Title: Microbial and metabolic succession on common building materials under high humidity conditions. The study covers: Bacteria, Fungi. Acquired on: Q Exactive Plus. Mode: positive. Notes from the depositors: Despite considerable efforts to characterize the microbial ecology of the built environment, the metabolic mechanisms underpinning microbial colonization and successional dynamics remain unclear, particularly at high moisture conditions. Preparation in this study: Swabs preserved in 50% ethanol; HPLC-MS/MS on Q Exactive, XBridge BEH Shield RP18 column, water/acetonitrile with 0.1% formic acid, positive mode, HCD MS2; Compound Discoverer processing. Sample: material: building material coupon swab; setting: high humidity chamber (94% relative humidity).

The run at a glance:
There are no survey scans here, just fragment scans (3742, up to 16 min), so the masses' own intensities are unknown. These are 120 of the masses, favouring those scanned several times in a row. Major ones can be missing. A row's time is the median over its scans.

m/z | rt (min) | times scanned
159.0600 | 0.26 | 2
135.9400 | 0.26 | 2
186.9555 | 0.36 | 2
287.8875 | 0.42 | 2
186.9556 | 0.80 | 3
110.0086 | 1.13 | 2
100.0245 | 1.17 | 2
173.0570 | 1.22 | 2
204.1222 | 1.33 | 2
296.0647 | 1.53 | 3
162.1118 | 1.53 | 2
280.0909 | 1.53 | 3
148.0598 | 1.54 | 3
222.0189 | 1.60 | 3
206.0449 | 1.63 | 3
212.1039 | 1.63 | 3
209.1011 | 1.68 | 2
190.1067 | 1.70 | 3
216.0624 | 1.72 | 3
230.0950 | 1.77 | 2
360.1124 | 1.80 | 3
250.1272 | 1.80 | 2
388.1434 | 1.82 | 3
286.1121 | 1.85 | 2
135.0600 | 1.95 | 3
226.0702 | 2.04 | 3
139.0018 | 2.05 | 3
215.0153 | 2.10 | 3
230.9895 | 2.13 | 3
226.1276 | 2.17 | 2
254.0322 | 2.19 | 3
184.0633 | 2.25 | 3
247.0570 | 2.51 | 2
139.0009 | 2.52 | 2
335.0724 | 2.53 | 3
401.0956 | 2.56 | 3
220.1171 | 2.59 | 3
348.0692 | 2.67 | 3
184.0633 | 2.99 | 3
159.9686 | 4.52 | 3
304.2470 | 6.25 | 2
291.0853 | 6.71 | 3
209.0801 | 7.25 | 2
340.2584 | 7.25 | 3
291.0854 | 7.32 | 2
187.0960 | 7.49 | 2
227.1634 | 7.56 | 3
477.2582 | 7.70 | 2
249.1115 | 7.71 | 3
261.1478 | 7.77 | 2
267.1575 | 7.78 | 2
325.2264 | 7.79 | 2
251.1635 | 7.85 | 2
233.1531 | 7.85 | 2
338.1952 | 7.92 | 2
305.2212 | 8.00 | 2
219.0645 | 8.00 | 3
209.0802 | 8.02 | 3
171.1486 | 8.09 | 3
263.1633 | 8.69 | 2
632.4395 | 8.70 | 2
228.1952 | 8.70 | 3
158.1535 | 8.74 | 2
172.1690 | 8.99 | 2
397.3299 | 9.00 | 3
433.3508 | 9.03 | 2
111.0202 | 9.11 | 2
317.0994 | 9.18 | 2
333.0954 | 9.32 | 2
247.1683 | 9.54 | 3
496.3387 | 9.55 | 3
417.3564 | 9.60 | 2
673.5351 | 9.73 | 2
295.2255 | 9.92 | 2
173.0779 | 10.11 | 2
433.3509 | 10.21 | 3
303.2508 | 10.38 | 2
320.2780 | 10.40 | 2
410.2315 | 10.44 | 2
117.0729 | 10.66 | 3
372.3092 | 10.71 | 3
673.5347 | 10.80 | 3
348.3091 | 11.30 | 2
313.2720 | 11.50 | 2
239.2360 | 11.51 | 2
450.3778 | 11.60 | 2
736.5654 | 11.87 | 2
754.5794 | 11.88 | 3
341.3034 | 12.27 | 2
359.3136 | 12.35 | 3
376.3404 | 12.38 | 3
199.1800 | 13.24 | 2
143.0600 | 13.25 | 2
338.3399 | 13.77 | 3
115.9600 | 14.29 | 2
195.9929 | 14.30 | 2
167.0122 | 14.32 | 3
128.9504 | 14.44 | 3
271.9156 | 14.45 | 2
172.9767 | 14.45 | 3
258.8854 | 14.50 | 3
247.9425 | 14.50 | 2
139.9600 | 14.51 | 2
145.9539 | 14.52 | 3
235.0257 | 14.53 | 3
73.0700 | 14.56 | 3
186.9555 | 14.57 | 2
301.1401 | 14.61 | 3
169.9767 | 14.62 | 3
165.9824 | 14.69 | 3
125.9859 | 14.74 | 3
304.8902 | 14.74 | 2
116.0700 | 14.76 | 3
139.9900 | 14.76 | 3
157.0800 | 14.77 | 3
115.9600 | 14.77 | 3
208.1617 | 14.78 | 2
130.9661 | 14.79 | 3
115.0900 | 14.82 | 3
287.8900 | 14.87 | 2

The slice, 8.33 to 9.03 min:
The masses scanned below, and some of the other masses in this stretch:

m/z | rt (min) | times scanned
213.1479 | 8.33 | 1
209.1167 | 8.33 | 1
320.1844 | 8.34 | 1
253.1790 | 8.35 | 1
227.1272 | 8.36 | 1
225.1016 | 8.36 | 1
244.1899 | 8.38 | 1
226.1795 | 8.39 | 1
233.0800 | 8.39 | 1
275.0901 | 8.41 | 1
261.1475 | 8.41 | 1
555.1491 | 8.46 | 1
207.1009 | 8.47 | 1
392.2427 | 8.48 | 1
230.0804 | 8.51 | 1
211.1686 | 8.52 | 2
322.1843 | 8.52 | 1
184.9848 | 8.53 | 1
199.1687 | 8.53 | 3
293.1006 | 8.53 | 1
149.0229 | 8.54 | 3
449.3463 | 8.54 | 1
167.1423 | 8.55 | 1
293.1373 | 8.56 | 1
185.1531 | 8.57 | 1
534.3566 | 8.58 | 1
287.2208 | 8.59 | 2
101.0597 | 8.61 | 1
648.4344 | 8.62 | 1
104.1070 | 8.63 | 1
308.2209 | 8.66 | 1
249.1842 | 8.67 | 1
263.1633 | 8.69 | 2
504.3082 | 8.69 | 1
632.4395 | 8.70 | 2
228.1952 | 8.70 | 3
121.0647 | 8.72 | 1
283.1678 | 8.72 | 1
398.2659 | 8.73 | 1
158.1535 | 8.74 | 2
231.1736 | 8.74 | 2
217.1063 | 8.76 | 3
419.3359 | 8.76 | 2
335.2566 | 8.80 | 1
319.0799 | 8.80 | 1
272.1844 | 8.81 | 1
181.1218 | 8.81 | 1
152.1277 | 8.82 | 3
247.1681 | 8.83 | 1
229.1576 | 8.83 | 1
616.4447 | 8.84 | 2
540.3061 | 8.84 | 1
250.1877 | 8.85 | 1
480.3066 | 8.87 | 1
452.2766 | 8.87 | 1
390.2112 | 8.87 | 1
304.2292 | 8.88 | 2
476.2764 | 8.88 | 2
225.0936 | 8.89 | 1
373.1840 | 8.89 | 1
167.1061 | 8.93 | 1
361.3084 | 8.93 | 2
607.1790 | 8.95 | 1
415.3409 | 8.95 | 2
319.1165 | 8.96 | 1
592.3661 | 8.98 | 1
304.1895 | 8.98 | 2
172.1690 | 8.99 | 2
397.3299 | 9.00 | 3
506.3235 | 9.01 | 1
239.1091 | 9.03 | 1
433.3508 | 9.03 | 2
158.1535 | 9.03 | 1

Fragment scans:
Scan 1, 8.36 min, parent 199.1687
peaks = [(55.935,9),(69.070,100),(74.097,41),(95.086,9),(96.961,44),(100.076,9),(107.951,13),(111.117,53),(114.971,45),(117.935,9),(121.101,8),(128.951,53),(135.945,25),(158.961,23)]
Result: C12H23O2+; most likely C12H22O2 as [M+H]+. No structure assigned. Much of the strong signal is not assigned to this ion.

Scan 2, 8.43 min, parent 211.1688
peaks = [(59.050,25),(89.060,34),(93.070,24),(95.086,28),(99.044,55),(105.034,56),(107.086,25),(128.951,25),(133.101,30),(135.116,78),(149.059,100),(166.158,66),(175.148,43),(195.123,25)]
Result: Ion formula C13H23O2+; adduct and structure open.
Peak formulas, by exact mass:
  175.148 = C13H19+
  135.116 = C10H15+
  133.101 = C10H13+
  107.086 = C8H11+
  99.044 = C5H7O2+
  95.086 = C7H11+
  93.070 = C7H9+
  59.050 = C3H7O+

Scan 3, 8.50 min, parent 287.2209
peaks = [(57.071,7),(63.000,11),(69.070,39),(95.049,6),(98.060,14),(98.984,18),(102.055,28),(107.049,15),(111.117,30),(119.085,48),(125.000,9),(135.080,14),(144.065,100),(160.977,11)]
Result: Best ion formula, uncertain: C16H31O4+. Much of the strong signal is not assigned to this ion.

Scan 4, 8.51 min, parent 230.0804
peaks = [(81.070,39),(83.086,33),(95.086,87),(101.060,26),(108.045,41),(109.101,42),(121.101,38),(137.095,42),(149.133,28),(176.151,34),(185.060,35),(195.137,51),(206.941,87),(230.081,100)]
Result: Best ion formula, uncertain: C13H12NO3+. This scan alone may not settle the call.

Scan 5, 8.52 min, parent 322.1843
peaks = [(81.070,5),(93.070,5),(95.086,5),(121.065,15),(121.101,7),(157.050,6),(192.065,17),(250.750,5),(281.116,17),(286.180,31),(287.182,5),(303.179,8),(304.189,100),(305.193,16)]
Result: Best ion formula, uncertain: C14H28NO7+. This scan alone may not settle the call. Much of the strong signal is not assigned to this ion.

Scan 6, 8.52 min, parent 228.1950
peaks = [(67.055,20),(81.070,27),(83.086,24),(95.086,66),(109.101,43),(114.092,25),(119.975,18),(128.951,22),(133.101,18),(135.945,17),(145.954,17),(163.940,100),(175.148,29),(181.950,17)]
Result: Ion formula C13H26NO2+; adduct and structure open.
Peak formulas, by exact mass:
  175.148 = C13H19+
  133.101 = C10H13+
  109.101 = C8H13+
  95.086 = C7H11+
  83.086 = C6H11+
  81.070 = C6H9+
  67.055 = C5H7+

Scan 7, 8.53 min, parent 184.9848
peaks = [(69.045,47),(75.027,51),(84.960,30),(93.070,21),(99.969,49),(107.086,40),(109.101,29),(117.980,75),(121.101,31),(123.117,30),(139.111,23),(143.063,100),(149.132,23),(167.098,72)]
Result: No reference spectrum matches. No formula scored well.

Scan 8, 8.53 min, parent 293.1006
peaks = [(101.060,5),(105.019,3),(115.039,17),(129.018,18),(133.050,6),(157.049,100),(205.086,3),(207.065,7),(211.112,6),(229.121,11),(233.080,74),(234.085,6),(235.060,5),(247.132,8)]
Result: C15H17O6+; most likely C15H16O6 as [M+H]+. No structure assigned.
Peak formulas, by exact mass:
  235.060 = C12H11O5+
  233.080 = C13H13O4+
  207.065 = C11H11O4+
  157.049 = C7H9O4+
  133.050 = C5H9O4+
  129.018 = C5H5O4+
  115.039 = C5H7O3+
  101.060 = C5H9O2+

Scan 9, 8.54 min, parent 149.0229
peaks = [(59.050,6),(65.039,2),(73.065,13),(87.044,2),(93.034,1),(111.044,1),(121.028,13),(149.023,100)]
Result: Ion formula C8H5O3+; adduct and structure open.

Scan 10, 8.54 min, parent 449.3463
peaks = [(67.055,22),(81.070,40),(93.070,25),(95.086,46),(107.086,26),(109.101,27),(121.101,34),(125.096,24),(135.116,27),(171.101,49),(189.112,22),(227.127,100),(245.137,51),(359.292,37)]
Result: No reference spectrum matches. Tentative formulas, best first: C24H49O7+, score 0.81. The first would be C24H48O7 as [M+H]+. If C24H49O7+: assigned ions: 359.292 C24H39O2+, 245.137 C12H21O5+, 227.127 C12H19O4+, 189.112 C9H17O4+, 171.101 C9H15O3+, 135.116 C10H15+, 125.096 C8H13O+, 121.101 C9H13+, 109.101 C8H13+, 107.086 C8H11+, 95.086 C7H11+, 93.070 C7H9+, 81.070 C6H9+, 67.055 C5H7+.

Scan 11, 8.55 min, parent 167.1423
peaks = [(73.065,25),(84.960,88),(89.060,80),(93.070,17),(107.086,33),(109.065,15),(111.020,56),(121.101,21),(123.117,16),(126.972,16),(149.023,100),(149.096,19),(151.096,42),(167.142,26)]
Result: Ion formula C11H19O+; adduct and structure open. This ion alone may not settle the call. Much of the strong signal is not assigned to this ion.

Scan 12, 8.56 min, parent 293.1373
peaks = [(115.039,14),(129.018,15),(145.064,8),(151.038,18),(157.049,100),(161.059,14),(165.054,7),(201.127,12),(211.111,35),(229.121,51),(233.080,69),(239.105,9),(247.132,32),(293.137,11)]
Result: C16H21O5+; most likely C16H20O5 as [M+H]+. No structure assigned.
Peak formulas, by exact mass:
  293.137 = C16H21O5+ (precursor)
  247.132 = C15H19O3+
  239.105 = C16H15O2+
  233.080 = C13H13O4+
  229.121 = C15H17O2+
  211.111 = C15H15O+
  201.127 = C14H17O+
  165.054 = C9H9O3+
  161.059 = C10H9O2+
  157.049 = C7H9O4+
  151.038 = C8H7O3+
  145.064 = C10H9O+
  129.018 = C5H5O4+
  115.039 = C5H7O3+

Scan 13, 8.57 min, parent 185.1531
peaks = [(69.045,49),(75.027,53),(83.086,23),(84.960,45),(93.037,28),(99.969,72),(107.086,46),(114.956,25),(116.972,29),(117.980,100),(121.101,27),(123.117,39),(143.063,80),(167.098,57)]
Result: C11H21O2+; most likely C11H20O2 as [M+H]+. No structure assigned. Much of the strong signal is not assigned to this ion.

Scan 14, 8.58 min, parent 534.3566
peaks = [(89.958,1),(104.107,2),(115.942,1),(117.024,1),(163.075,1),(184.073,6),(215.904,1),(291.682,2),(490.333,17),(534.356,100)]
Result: lysophosphatidylcholine; LPC 19:2; C27H52NO7P; [M+H]+.
Peak formulas, by exact mass:
  534.356 = C27H53NO7P+ (precursor)
  184.073 = C5H15NO4P+
  163.075 = C10H11O2+
  104.107 = C5H14NO+

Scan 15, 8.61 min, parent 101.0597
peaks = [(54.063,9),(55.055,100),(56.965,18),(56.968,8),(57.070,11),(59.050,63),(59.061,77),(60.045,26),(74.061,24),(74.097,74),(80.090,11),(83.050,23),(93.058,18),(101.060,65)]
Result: Likely 5-valerolactone, O=C1CCCCO1 or a close isomer (C5H8O2, [M+H]+).

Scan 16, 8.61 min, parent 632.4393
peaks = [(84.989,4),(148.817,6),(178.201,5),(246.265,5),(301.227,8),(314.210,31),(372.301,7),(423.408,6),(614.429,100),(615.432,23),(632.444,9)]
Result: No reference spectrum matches. Tentative formulas, best first: C39H58N3O4+, score 0.50. The first would be C39H57N3O4 as [M+H]+. If C39H58N3O4+: assigned product ions: 614.429 C39H56N3O3+, 372.301 C23H38N3O+, 314.210 C20H28NO2+, 301.227 C19H29N2O+. Losses from the precursor: H2O to 614.429.

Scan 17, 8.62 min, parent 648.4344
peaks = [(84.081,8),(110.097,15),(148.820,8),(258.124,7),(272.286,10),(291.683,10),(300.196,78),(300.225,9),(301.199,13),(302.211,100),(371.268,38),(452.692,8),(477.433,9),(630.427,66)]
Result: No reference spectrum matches. No formula scored well. Losses from the precursor: H2O to 630.427. Low-mass fragments fit 110.097 C7H12N+, 84.081 C5H10N+.

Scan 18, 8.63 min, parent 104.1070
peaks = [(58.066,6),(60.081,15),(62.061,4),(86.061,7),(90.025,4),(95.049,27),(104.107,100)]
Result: Best ion formula, uncertain: C5H14NO+.

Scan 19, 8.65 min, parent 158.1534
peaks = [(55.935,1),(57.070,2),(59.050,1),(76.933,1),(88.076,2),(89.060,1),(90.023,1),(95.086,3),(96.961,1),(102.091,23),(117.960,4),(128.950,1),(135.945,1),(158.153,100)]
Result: C9H20NO+; most likely C9H19NO as [M+H]+. No structure assigned.
Peak formulas, by exact mass:
  158.153 = C9H20NO+ (precursor)
  102.091 = C5H12NO+
  95.086 = C7H11+
  88.076 = C4H10NO+
  57.070 = C4H9+

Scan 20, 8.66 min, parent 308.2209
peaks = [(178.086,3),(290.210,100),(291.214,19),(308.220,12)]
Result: C18H30NO3+; most likely C18H29NO3 as [M+H]+. No structure assigned.
Peak formulas, by exact mass:
  308.220 = C18H30NO3+ (precursor)
  290.210 = C18H28NO2+
Ranked candidates for C18H29NO3 [M+H]+:
  1-hydroxy-12-(5-hydroxy-6-methylpyridin-2-yl)dodecan-6-one, Cc1nc(CCCCCCC(=O)CCCCCO)ccc1O, p=6%
  12-(4-hydroxyanilino)dodecanoic acid, O=C(O)CCCCCCCCCCCNc1ccc(O)cc1, p=4%
  O=C(O)CC1(CN2CC3(CCCCC3)CC2=O)CCCCC1, p=3%
  other, p=87%

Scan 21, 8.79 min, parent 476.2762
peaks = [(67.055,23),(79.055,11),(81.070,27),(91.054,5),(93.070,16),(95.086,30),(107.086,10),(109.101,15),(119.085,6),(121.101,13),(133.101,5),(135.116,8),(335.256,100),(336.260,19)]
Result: Fragments are those of a lysophosphatidylethanolamine. Mass fits LPE 18:3, C23H42NO7P, as [M+H]+.
Peak formulas, by exact mass:
  335.256 = C21H35O3+
  135.116 = C10H15+
  133.101 = C10H13+
  121.101 = C9H13+
  119.085 = C9H11+
  109.101 = C8H13+
  107.086 = C8H11+
  95.086 = C7H11+
  93.070 = C7H9+
  91.054 = C7H7+
  81.070 = C6H9+
  79.055 = C6H7+
  67.055 = C5H7+

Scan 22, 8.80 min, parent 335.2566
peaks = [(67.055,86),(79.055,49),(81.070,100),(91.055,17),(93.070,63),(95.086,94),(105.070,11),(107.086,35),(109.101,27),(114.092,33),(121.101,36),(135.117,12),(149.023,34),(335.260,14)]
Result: Ion formula C21H35O3+; adduct and structure open. Possibly formed in the source.
Peak formulas, by exact mass:
  335.260 = C21H35O3+ (precursor)
  135.117 = C10H15+
  121.101 = C9H13+
  109.101 = C8H13+
  107.086 = C8H11+
  105.070 = C8H9+
  95.086 = C7H11+
  93.070 = C7H9+
  91.055 = C7H7+
  81.070 = C6H9+
  79.055 = C6H7+
  67.055 = C5H7+

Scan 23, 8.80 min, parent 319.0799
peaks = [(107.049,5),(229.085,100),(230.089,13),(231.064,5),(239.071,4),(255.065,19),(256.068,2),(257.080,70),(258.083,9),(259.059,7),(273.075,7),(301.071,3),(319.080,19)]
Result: C16H15O7+; most likely C16H14O7 as [M+H]+. No structure assigned.
Peak formulas, by exact mass:
  319.080 = C16H15O7+ (precursor)
  273.075 = C15H13O5+
  259.059 = C14H11O5+
  257.080 = C15H13O4+
  255.065 = C15H11O4+
  231.064 = C13H11O4+
  229.085 = C14H13O3+
  107.049 = C7H7O+

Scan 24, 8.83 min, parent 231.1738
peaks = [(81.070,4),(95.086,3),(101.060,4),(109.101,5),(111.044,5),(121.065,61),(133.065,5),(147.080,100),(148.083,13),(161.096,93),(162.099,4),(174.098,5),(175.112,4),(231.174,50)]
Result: C16H23O+; most likely C16H22O as [M+H]+. No structure assigned.
Peak formulas, by exact mass:
  231.174 = C16H23O+ (precursor)
  175.112 = C12H15O+
  161.096 = C11H13O+
  147.080 = C10H11O+
  133.065 = C9H9O+
  121.065 = C8H9O+
  109.101 = C8H13+
  81.070 = C6H9+
Ranked candidates for C16H22O [M+H]+:
  4b,8,8-trimethyl-6,7,8a,9-tetrahydro-5H-fluoren-1-ol, CC1(C)CCCC2(C)c3cccc(O)c3CC12, p=40%
  other, p=60%

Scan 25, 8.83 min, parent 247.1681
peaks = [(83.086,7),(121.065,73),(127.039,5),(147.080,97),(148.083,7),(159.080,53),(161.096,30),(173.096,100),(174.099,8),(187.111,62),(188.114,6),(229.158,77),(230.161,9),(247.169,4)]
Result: Ion formula C16H23O2+; adduct and structure open.
Peak formulas, by exact mass:
  247.169 = C16H23O2+ (precursor)
  229.158 = C16H21O+
  187.111 = C13H15O+
  173.096 = C12H13O+
  161.096 = C11H13O+
  159.080 = C11H11O+
  147.080 = C10H11O+
  121.065 = C8H9O+
  83.086 = C6H11+

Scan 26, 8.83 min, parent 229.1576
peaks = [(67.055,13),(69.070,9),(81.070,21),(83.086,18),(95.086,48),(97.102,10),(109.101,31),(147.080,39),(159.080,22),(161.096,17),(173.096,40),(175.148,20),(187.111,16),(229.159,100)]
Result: Ion formula C16H21O+; adduct and structure open.
Peak formulas, by exact mass:
  229.159 = C16H21O+ (precursor)
  187.111 = C13H15O+
  175.148 = C13H19+
  173.096 = C12H13O+
  161.096 = C11H13O+
  159.080 = C11H11O+
  147.080 = C10H11O+
  109.101 = C8H13+
  97.102 = C7H13+
  95.086 = C7H11+
  83.086 = C6H11+
  81.070 = C6H9+
  69.070 = C5H9+
  67.055 = C5H7+

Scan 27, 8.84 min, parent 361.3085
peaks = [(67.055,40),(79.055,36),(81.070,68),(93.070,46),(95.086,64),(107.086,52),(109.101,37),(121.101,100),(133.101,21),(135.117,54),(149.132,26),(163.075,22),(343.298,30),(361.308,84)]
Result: Ion formula C24H41O2+; adduct and structure open. Likely class: Fatty Acyls.
Peak formulas, by exact mass:
  361.308 = C24H41O2+ (precursor)
  343.298 = C24H39O+
  163.075 = C10H11O2+
  149.132 = C11H17+
  135.117 = C10H15+
  133.101 = C10H13+
  121.101 = C9H13+
  109.101 = C8H13+
  107.086 = C8H11+
  95.086 = C7H11+
  93.070 = C7H9+
  81.070 = C6H9+
  79.055 = C6H7+
  67.055 = C5H7+

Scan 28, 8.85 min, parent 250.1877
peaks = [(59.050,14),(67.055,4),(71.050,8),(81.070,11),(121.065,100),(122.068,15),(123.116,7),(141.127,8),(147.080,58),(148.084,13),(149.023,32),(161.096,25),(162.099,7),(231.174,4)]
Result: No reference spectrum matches. No formula scored well. Low-mass fragments fit 123.116 C9H15+, 81.070 C6H9+, 71.050 C4H7O+, 59.050 C3H7O+.

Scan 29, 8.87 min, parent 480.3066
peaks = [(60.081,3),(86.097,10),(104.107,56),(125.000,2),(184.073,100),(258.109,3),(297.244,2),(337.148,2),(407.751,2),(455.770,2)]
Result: Fragments are those of a lysophosphatidylcholine. Mass fits LPC 15:1, C23H46NO7P, as [M+H]+.
Peak formulas, by exact mass:
  184.073 = C5H15NO4P+
  104.107 = C5H14NO+
  86.097 = C5H12N+

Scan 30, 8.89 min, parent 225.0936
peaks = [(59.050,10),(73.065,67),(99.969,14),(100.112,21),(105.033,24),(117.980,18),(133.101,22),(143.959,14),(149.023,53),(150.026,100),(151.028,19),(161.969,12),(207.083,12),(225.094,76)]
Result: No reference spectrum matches. No formula scored well. Losses from the precursor: H2O to 207.083. Low-mass fragments fit 133.101 C10H13+, 73.065 C4H9O+, 59.050 C3H7O+.

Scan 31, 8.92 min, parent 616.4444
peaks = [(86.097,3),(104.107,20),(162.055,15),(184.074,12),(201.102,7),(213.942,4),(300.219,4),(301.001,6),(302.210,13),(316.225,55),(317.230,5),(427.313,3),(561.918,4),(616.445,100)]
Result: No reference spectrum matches. No formula scored well. Low-mass fragments fit 104.107 C5H14NO+, 86.097 C5H12N+. Possible markers: 104.107 (choline).

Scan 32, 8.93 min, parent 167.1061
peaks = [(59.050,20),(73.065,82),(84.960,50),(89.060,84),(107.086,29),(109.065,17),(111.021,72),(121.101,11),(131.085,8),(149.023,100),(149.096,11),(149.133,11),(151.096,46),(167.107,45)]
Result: Ion formula C10H15O2+; adduct and structure open.

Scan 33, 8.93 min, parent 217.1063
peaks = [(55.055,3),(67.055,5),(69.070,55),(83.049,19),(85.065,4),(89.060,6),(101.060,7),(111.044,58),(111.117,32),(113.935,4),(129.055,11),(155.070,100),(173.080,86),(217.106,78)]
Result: Tentatively Lactone G (AA-DEG), O=C1CCCCC(=O)OCCOCCO1 (C10H16O5, [M+H]+).
Peak formulas, by exact mass:
  217.106 = C10H17O5+ (precursor)
  173.080 = C8H13O4+
  155.070 = C8H11O3+
  129.055 = C6H9O3+
  111.117 = C8H15+
  111.044 = C6H7O2+
  101.060 = C5H9O2+
  89.060 = C4H9O2+
  83.049 = C5H7O+
  69.070 = C5H9+
  67.055 = C5H7+
Ranked candidates:
  Lactone G (AA-DEG), O=C1CCCCC(=O)OCCOCCO1 as [M+H]+, p=67%
  bis(2-hydroxyethyl) hexanedioate, O=C(CCCCC(=O)OCCO)OCCO as [M+H-H2O]+, p=7%
  6-[2-(2-hydroxyethoxy)ethoxy]-6-oxohexanoic acid, O=C(O)CCCCC(=O)OCCOCCO as [M+H-H2O]+, p=6%
  other, p=20%

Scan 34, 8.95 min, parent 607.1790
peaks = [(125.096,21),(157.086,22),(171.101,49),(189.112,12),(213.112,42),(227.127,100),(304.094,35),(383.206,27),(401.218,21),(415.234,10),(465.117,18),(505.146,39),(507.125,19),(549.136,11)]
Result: C32H31O12+; most likely C32H30O12 as [M+H]+. No structure assigned.
Peak formulas, by exact mass:
  549.136 = C29H25O11+
  507.125 = C27H23O10+
  505.146 = C28H25O9+
  465.117 = C25H21O9+
  304.094 = C16H16O6+•
  227.127 = C12H19O4+
  213.112 = C11H17O4+
  189.112 = C9H17O4+
  171.101 = C9H15O3+
  157.086 = C8H13O3+
  125.096 = C8H13O+
Ranked candidates for C32H30O12 [M+H]+:
  bifonsecin B, COc1cc(OC)c2c(O)c3c(c(-c4c5c(c(O)c6c(OC)cc(OC)cc46)C(=O)CC(C)(O)O5)c2c1)OC(C)(O)CC3=O, p=7%
  aurasperone B, COc1cc(OC)c2c(O)c3c(c(-c4c(OC)cc5cc6c(c(O)c5c4OC)C(=O)CC(C)(O)O6)c2c1)OC(C)(O)CC3=O, p=5%
  COc1cc(OC)c2c(O)c3c(c(-c4c(OC)cc5cc(O)c6c(c5c4OC)OC(C)(O)CC6=O)c2c1)OC(C)(O)CC3=O, p=3%
  other, p=85%

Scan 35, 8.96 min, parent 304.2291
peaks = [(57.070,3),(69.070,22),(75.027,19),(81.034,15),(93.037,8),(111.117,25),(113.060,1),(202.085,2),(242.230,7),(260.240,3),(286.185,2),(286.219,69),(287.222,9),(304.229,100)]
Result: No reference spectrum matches. Tentative formulas, best first: C16H34NO2S+, score 0.58. The first would be C16H33NO2S as [M+H]+. If C16H34NO2S+: fragments: 286.219 C16H32NOS+, 260.240 C15H34NS+, 111.117 C8H15+, 93.037 C3H9OS+, 81.034 C5H5O+, 75.027 C3H7S+, 69.070 C5H9+. Losses from the precursor: H2O to 286.219.

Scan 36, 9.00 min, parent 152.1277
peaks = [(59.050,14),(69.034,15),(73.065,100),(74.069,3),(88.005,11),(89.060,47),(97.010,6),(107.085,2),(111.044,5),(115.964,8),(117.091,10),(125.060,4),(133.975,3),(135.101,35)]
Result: Likely 2-(2-Ethoxyethoxy)ethanol, CCOCCOCCO (C6H14O3, [M+NH4]+).
Peak formulas, by exact mass:
  135.101 = C6H15O3+
  117.091 = C6H13O2+
  89.060 = C4H9O2+
  73.065 = C4H9O+ (*CCOCC)
  69.034 = C4H5O+
  59.050 = C3H7O+
Ranked candidates for C6H14O3 [M+NH4]+:
  2-(2-Ethoxyethoxy)ethanol, CCOCCOCCO, p=78%
  other, p=22%

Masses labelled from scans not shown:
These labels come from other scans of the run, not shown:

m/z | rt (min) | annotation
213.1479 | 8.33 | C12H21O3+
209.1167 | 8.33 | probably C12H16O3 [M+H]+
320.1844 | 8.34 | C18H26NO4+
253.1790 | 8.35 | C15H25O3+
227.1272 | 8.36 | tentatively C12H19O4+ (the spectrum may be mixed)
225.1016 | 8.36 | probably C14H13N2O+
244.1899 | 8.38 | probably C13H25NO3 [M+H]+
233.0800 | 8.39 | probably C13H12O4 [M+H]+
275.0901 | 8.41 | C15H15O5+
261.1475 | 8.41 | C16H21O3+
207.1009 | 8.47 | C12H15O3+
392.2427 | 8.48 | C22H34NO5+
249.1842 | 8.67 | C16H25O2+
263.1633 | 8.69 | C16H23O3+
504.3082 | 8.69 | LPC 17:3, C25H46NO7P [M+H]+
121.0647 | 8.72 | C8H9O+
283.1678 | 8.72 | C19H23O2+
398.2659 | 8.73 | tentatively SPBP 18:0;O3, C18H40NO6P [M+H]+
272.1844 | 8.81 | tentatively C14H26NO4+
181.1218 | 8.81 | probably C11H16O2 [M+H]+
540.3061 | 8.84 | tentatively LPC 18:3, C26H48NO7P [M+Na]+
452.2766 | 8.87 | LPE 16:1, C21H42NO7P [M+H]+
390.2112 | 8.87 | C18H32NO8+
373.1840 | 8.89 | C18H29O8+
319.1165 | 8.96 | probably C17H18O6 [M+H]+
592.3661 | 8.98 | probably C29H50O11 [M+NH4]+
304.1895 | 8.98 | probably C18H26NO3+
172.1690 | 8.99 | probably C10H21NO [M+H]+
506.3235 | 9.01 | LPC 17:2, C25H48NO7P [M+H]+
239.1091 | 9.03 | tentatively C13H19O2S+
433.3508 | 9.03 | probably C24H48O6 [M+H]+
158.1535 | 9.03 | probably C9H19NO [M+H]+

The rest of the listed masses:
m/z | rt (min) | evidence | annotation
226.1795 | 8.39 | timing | probably [M+H-H2O]+ of the molecule that gives 244.1899 (C13H25NO3)
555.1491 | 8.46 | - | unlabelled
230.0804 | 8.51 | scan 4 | tentatively C13H12NO3+
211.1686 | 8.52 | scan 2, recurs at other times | C13H23O2+ (perhaps background, or a peak's tail)
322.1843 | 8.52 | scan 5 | tentatively C14H28NO7+ (the spectrum may be mixed)
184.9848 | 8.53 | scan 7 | unlabelled
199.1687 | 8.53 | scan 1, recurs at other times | probably C12H22O2 [M+H]+ (the spectrum may be mixed) (perhaps background, or a peak's tail)
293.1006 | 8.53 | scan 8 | probably C15H16O6 [M+H]+
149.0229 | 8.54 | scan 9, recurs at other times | probably C8H5O3+ (perhaps background, or a peak's tail)
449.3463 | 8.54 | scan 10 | unlabelled
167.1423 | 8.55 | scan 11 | probably C11H19O+ (the spectrum may be mixed)
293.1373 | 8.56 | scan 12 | probably C16H20O5 [M+H]+
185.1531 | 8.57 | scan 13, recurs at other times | probably C11H20O2 [M+H]+ (the spectrum may be mixed) (perhaps background, or a peak's tail)
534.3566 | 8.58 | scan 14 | LPC 19:2, C27H52NO7P [M+H]+
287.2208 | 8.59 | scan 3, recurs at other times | tentatively C16H31O4+ (the spectrum may be mixed) (perhaps background, or a peak's tail)
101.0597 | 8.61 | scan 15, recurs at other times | likely 5-valerolactone or an isomer, C5H8O2 [M+H]+ (perhaps background, or a peak's tail)
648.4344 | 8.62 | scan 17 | unlabelled
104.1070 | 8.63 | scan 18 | tentatively C5H14NO+
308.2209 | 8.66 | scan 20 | probably C18H29NO3 [M+H]+
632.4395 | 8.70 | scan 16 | unlabelled
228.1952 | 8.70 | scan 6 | C13H26NO2+
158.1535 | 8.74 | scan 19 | probably C9H19NO [M+H]+
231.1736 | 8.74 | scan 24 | probably C16H22O [M+H]+
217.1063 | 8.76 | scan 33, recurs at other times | tentatively Lactone G (AA-DEG), C10H16O5 [M+H]+, usually a lab contaminant (perhaps background, or a peak's tail)
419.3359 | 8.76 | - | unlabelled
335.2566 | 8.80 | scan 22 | C21H35O3+
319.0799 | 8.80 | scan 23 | probably C16H14O7 [M+H]+
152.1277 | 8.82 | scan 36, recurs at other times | likely 2-(2-Ethoxyethoxy)ethanol, C6H14O3 [M+NH4]+, usually a lab contaminant (perhaps background, or a peak's tail)
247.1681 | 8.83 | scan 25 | C16H23O2+
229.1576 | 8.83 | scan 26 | C16H21O+
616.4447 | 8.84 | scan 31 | unlabelled
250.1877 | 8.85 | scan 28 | unlabelled
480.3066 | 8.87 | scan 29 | LPC 15:1, C23H46NO7P [M+H]+
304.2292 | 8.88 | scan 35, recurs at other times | unlabelled (perhaps background, or a peak's tail)
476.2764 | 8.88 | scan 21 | LPE 18:3, C23H42NO7P [M+H]+
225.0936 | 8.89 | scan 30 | unlabelled
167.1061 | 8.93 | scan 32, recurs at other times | probably C10H15O2+ (perhaps background, or a peak's tail)
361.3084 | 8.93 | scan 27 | C24H41O2+
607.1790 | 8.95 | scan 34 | probably C32H30O12 [M+H]+
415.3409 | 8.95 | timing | probably [M+H-H2O]+ of the molecule that gives 433.3508 (C24H48O6)
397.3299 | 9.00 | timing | probably [M+H-2H2O]+ of the molecule that gives 433.3508 (C24H48O6)

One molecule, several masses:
- At 8.38 min, 2 masses probably come from one molecule, C13H25NO3: 244.1899 [M+H]+ and 226.1795 [M+H-H2O]+.
- At 9.03 min, 3 masses probably come from one molecule, C24H48O6: 433.3508 [M+H]+, 415.3409 [M+H-H2O]+ and 397.3299 [M+H-2H2O]+.